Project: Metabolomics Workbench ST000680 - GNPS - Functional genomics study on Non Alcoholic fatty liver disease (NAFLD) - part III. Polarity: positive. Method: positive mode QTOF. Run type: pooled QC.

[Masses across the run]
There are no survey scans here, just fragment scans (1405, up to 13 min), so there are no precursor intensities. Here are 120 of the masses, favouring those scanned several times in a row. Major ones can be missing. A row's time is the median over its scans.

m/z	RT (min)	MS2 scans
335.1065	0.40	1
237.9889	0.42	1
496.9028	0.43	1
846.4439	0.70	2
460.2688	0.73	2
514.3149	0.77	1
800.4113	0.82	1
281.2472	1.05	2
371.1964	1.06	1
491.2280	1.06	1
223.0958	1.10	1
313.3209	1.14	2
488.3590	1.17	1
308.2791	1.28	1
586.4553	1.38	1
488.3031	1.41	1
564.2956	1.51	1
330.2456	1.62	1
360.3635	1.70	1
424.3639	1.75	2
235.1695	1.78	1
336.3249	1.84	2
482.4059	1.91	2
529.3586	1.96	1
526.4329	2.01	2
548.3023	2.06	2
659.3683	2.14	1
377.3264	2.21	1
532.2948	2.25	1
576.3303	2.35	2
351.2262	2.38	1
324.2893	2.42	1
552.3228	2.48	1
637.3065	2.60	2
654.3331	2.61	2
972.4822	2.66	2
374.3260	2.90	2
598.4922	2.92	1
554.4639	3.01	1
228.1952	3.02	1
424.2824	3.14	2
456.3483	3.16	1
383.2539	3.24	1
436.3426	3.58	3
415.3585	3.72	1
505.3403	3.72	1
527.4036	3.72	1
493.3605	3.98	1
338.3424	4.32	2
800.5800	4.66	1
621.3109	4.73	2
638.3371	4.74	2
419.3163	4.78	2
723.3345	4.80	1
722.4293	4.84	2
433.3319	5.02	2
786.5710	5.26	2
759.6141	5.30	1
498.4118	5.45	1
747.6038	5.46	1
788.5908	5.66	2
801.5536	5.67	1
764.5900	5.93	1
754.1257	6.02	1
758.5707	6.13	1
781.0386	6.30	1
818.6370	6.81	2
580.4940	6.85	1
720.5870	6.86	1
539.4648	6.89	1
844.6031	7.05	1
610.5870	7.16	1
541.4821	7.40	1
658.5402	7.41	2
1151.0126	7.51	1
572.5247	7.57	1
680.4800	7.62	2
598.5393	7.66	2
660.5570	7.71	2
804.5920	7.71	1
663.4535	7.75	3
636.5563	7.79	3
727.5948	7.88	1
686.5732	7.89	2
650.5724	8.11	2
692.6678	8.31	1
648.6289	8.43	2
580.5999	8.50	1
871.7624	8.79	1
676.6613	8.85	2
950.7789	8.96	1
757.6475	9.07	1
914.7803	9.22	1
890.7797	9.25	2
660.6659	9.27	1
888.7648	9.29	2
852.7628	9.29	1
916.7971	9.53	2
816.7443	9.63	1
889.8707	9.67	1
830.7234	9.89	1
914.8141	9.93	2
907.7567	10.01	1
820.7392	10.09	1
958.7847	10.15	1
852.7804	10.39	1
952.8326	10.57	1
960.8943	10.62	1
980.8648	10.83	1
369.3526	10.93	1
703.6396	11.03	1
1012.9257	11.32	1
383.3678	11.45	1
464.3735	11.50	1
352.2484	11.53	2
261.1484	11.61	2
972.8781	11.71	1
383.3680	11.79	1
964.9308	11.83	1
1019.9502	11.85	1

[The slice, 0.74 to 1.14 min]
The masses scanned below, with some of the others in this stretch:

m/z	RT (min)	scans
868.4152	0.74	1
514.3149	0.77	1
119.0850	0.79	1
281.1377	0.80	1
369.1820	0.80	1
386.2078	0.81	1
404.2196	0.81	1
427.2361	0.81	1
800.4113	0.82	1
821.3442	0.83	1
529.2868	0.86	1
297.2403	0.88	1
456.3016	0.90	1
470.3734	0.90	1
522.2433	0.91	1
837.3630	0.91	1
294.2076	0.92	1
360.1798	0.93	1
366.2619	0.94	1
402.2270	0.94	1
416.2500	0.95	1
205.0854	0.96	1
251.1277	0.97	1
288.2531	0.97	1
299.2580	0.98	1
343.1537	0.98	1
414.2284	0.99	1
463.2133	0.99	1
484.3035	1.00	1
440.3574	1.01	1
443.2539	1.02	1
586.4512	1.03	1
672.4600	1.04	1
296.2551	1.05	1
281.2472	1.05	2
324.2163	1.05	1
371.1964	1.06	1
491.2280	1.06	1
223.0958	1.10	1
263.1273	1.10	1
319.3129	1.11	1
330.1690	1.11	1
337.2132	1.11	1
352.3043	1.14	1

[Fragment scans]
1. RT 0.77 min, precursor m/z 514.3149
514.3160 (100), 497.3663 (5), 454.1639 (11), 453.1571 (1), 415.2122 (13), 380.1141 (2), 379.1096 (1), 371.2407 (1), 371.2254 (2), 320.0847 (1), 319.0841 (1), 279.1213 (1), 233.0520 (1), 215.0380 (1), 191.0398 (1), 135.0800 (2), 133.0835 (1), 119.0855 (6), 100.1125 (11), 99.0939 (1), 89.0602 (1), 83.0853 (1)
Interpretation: Small ions: 119.0855 C9H11+, 100.1125 C6H14N+, 89.0602 C4H9O2+, 83.0853 C6H11+. No confident formula. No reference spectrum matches.

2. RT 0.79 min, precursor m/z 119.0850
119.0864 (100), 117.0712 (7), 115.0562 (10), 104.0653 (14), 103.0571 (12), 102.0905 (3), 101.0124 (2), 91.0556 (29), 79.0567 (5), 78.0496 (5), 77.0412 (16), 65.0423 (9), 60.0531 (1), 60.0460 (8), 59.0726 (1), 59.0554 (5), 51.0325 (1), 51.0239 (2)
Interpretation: Ion formula probably C9H11+. Possibly formed in the source.

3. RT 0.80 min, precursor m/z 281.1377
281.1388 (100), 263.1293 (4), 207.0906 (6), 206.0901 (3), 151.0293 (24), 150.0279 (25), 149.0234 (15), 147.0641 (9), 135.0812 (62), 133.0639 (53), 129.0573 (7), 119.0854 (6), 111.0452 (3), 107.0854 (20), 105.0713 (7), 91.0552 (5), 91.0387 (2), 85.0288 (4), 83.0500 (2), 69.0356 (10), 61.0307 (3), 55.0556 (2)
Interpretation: Ion formula probably C15H21O5+. A better scan would help confirm this.
Peaks:
  281.1388: precursor
  149.0234: C8H5O3+
  135.0812: C9H11O+
  133.0639: C9H9O+
  119.0854: C9H11+
  107.0854: C8H11+
  91.0552: C7H7+
  85.0288: C4H5O2+

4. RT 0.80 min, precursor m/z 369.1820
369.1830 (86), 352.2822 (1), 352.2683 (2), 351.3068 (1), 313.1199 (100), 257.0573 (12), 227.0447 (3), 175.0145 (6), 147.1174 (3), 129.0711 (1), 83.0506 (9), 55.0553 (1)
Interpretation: Ion formula probably C21H25N2O4+.
Peaks:
  369.1830: precursor
  313.1199: C17H17N2O4+ (loss of C4H8)

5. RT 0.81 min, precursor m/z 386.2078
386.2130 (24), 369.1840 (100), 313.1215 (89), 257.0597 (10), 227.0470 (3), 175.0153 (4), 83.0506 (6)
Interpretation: Ion formula probably C19H33NO5P+.
Peaks:
  386.2130: precursor
  369.1840: C19H30O5P+ (loss of NH3)
  313.1215: C15H22O5P+ (loss of C4H11N)
  175.0153: C6H8O4P+

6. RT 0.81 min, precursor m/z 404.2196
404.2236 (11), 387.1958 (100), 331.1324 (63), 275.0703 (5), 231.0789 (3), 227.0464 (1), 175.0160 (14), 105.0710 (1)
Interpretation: Likely metal adduct ion.

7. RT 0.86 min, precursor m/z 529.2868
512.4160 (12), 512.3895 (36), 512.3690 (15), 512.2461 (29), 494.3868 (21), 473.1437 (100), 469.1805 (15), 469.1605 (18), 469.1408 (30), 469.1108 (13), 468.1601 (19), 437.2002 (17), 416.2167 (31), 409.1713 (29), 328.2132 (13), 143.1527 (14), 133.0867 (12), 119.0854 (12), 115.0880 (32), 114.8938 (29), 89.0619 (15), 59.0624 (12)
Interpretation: Small ions: 133.0867 C6H13O3+, 119.0854 C9H11+. No confident formula. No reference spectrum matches.

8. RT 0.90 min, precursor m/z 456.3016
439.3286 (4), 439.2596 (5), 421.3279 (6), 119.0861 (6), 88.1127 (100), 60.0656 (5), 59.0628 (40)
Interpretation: Small ions: 119.0861 C9H11+, 88.1127 C5H14N+. No confident formula. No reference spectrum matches.

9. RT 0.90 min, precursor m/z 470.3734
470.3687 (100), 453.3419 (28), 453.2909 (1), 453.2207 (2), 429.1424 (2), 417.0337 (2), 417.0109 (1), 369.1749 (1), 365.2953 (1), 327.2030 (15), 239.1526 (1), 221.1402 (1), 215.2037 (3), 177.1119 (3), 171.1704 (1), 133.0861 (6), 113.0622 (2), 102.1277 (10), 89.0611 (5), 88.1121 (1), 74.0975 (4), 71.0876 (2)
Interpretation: Small ions: 133.0861 C6H13O3+, 102.1277 C6H16N+, 88.1121 C5H14N+. No confident formula. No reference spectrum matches.

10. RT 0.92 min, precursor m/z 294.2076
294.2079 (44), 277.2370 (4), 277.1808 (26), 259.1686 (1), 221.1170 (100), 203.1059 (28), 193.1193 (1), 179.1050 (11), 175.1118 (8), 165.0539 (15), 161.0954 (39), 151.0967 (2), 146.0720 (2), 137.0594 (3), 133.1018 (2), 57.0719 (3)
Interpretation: Ion formula C17H28NO3+; adduct and structure open. Class: Benzene and substituted derivatives.
Peaks:
  294.2079: precursor
  277.1808: C17H25O3+ (loss of NH3)
  221.1170: C13H17O3+ (loss of C4H11N)
  175.1118: C12H15O+
  165.0539: C9H9O3+
  161.0954: C11H13O+

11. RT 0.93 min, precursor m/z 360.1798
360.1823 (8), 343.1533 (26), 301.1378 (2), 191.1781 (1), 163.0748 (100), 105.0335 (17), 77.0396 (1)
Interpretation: Tentatively Di(propylene glycol) dibenzoate, CC(COCC(C)OC(=O)c1ccccc1)OC(=O)c1ccccc1 or a related isomer (C20H22O5, [M+NH4]+).
Peaks:
  360.1823: precursor
  343.1533: C20H23O5+ (loss of NH3)
  163.0748: C10H11O2+
  105.0335: C7H5O+
Possible structures for C20H22O5 [M+NH4]+ (probability):
  Di(propylene glycol) dibenzoate, CC(COCC(C)OC(=O)c1ccccc1)OC(=O)c1ccccc1, p=0.40
  3-(3-benzoyloxypropoxy)propyl benzoate, O=C(OCCCOCCCOC(=O)c1ccccc1)c1ccccc1, p=0.08
  2-(2-benzoyloxypropoxy)propyl benzoate, CC(COC(=O)c1ccccc1)OCC(C)OC(=O)c1ccccc1, p=0.04
  2-(1-benzoyloxypropan-2-yloxy)propyl benzoate, CC(COC(=O)c1ccccc1)OC(C)COC(=O)c1ccccc1, p=0.03
  something else, p=0.45

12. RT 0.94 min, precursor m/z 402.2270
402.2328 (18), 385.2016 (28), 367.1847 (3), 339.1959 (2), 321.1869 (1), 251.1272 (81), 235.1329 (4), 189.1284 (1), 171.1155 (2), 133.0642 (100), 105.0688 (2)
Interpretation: Ion formula probably C23H32NO5+.
Peaks:
  385.2016: C23H29O5+ (loss of NH3)
  251.1272: C14H19O4+
  133.0642: C9H9O+

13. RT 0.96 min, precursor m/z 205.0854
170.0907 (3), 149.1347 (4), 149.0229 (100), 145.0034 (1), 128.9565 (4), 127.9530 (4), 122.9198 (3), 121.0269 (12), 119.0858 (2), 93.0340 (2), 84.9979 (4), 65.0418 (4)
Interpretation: Ion formula probably C12H13O3+. A better scan would help confirm this.
Peaks:
  149.0229: C8H5O3+ (loss of C4H8)

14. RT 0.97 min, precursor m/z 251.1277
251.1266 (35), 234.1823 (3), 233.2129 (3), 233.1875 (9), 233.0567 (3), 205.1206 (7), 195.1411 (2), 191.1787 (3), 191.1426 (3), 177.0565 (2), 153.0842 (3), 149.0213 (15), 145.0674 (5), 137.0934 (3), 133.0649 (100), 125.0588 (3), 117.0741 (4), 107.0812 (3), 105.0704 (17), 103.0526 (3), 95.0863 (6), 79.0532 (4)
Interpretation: Ion formula probably C14H19O4+. This spectrum alone may not be enough to confirm it.
Peaks:
  251.1266: precursor
  133.0649: C9H9O+
  105.0704: C8H9+
  95.0863: C7H11+

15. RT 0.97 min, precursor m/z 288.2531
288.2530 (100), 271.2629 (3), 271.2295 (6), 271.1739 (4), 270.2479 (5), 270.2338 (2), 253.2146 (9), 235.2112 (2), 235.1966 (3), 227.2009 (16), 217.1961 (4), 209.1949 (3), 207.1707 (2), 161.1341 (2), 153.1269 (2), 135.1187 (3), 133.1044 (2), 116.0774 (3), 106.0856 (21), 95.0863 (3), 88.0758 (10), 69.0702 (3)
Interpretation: Ion formula probably C16H34NO3+. A better scan would help confirm this.
Peaks:
  288.2530: precursor
  227.2009: C14H27O2+ (loss of C2H7NO)
  217.1961: C16H25+
  153.1269: C10H17O+
  95.0863: C7H11+
  69.0702: C5H9+

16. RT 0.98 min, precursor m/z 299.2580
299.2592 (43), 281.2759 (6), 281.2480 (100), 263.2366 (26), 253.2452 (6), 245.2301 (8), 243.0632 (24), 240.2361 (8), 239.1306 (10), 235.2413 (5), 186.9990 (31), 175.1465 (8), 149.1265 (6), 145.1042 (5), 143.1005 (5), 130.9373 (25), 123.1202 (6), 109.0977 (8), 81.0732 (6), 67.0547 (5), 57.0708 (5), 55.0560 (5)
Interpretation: Likely formula C18H34O3 ([M+H]+, ion C18H35O3+). A better scan would help confirm this.
Peaks:
  299.2592: precursor
  281.2480: C18H33O2+ (loss of H2O)
  263.2366: C18H31O+ (loss of 2 H2O)
  235.2413: C17H31+ (loss of CH2O2 + H2O)
  67.0547: C5H7+
  57.0708: C4H9+
Possible structures for C18H34O3 [M+H]+ (probability):
  FA 18:1+1O, CCCCCCCCC1OC1CCCCCCCC(=O)O, p=0.31
  12-Oxooctadecanoic acid, CCCCCCC(=O)CCCCCCCCCCC(=O)O, p=0.04
  something else, p=0.65

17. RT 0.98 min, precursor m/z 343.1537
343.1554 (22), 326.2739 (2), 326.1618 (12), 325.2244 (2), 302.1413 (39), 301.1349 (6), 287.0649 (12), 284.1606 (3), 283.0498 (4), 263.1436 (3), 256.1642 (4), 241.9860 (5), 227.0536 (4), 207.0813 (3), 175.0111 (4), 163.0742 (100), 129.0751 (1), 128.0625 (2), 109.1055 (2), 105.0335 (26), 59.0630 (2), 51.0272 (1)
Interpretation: Appears at about the same time as scan 11, and the two masses fit one molecule, C20H22O5, as [M+NH4]+ there and [M+H]+ here. So this ion is probably C20H23O5+.

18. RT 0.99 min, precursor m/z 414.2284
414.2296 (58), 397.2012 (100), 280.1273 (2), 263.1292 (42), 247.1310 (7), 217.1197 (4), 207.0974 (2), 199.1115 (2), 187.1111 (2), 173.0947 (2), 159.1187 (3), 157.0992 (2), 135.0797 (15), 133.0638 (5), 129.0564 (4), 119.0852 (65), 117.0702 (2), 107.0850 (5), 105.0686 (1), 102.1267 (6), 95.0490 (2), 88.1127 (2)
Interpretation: Likely formula C24H28O5 ([M+NH4]+, ion C24H32NO5+).
Peaks:
  414.2296: precursor
  397.2012: C24H29O5+ (loss of NH3)
  263.1292: C15H19O4+
  135.0797: C9H11O+
  133.0638: C9H9O+
  119.0852: C9H11+
  107.0850: C8H11+

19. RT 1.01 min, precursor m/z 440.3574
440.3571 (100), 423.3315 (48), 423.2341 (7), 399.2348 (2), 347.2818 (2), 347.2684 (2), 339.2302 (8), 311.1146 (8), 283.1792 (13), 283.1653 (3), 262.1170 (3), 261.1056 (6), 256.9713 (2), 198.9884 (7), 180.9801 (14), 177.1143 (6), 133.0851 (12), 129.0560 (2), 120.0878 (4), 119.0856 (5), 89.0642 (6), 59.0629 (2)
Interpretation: Ion formula probably C22H50NO7+. A better scan would help confirm this.
Peaks:
  440.3571: precursor
  423.3315: C22H47O7+ (loss of NH3)
  177.1143: C11H15NO+•
  133.0851: C6H13O3+
  119.0856: C9H11+
Possible structures for C22H46O7 [M+NH4]+ (probability):
  CCCCCCCCCCOCCOCCOCCOCCOCCOCCO, p=0.38
  CC(C)CCCCCCCOCCOCCOCCOCCOCCOCCO, p=0.03
  something else, p=0.59

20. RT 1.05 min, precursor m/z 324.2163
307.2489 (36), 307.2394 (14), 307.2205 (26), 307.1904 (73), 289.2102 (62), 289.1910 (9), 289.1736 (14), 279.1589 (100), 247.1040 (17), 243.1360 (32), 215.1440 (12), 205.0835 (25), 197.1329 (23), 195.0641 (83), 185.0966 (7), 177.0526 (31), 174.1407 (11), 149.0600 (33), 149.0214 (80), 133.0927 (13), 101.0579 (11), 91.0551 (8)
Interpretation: Ion formula probably C18H30NO4+.

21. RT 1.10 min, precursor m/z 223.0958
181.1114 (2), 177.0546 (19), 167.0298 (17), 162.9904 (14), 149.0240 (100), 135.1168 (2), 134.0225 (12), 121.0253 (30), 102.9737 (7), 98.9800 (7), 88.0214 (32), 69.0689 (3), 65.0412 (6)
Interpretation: Likely Diethyl phthalate, CCOC(=O)c1ccccc1C(=O)OCC (C12H14O4, [M+H]+). Class: Benzene and substituted derivatives.
Peaks:
  177.0546: C10H9O3+ (loss of C2H6O)
  149.0240: C8H5O3+ (loss of C4H10O)
Possible structures for C12H14O4 [M+H]+ (probability):
  Diethyl phthalate, CCOC(=O)c1ccccc1C(=O)OCC, p=0.75
  something else, p=0.25

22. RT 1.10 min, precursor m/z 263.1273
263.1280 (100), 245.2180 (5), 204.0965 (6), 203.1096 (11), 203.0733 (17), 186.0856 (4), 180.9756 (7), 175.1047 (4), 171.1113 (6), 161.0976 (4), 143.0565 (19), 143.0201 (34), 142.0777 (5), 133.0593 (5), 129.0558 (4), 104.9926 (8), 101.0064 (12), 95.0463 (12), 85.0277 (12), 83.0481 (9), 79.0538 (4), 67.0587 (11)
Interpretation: Ion formula probably C15H19O4+. A better scan would help confirm this.

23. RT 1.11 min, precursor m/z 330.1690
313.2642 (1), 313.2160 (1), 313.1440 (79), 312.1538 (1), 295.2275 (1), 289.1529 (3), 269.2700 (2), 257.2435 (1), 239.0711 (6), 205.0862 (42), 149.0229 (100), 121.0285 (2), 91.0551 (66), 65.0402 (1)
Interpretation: [M+NH4]+ of C19H20O4: Benzyl butyl phthalate, CCCCOC(=O)c1ccccc1C(=O)OCc1ccccc1, or an isomer much like it.
Peaks:
  313.1440: C19H21O4+ (loss of NH3)
  205.0862: C12H13O3+
  149.0229: C8H5O3+
  91.0551: C7H7+

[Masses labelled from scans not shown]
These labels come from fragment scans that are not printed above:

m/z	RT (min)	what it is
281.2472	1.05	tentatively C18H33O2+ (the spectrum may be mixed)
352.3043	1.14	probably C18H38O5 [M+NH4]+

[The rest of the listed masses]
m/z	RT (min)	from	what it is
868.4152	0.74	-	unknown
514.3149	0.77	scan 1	unknown
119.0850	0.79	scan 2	tentatively C9H11+
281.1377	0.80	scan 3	tentatively C15H21O5+
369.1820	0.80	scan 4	tentatively C21H25N2O4+
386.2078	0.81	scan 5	tentatively C19H33NO5P+
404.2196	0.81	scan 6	probably a metal adduct ion
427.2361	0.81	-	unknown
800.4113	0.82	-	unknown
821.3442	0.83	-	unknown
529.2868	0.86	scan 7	unknown
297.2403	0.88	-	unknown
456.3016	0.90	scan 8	unknown
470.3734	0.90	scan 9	unknown
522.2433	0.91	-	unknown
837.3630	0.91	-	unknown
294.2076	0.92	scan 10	C17H28NO3+
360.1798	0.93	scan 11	tentatively Di(propylene glycol) dibenzoate or an isomer, C20H22O5 [M+NH4]+, usually a lab contaminant
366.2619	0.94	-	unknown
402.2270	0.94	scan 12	tentatively C23H32NO5+
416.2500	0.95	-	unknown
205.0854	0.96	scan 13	tentatively C12H13O3+
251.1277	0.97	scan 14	tentatively C14H19O4+
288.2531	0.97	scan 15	tentatively C16H34NO3+
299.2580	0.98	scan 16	probably C18H34O3 [M+H]+
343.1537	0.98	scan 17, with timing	probably [M+H]+ of the molecule that gives 360.1798 (tentatively Di(propylene glycol) dibenzoate or an isomer), usually a lab contaminant
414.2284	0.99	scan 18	probably C24H28O5 [M+NH4]+
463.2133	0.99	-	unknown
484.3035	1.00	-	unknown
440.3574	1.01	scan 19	tentatively C22H50NO7+
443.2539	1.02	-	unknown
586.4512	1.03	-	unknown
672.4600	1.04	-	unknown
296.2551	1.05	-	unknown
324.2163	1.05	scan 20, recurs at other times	tentatively C18H30NO4+ (perhaps background, or a peak's tail)
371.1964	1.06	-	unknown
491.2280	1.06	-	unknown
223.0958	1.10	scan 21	likely Diethyl phthalate, C12H14O4 [M+H]+, usually a lab contaminant
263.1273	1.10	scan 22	tentatively C15H19O4+
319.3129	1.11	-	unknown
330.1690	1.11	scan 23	Benzyl butyl phthalate or an isomer, C19H20O4 [M+NH4]+, usually a lab contaminant
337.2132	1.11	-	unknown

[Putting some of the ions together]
- At 0.93 min, 2 masses probably come from one molecule, tentatively Di(propylene glycol) dibenzoate or an isomer (C20H22O5), usually a lab contaminant: 360.1798 [M+NH4]+ and 343.1537 [M+H]+.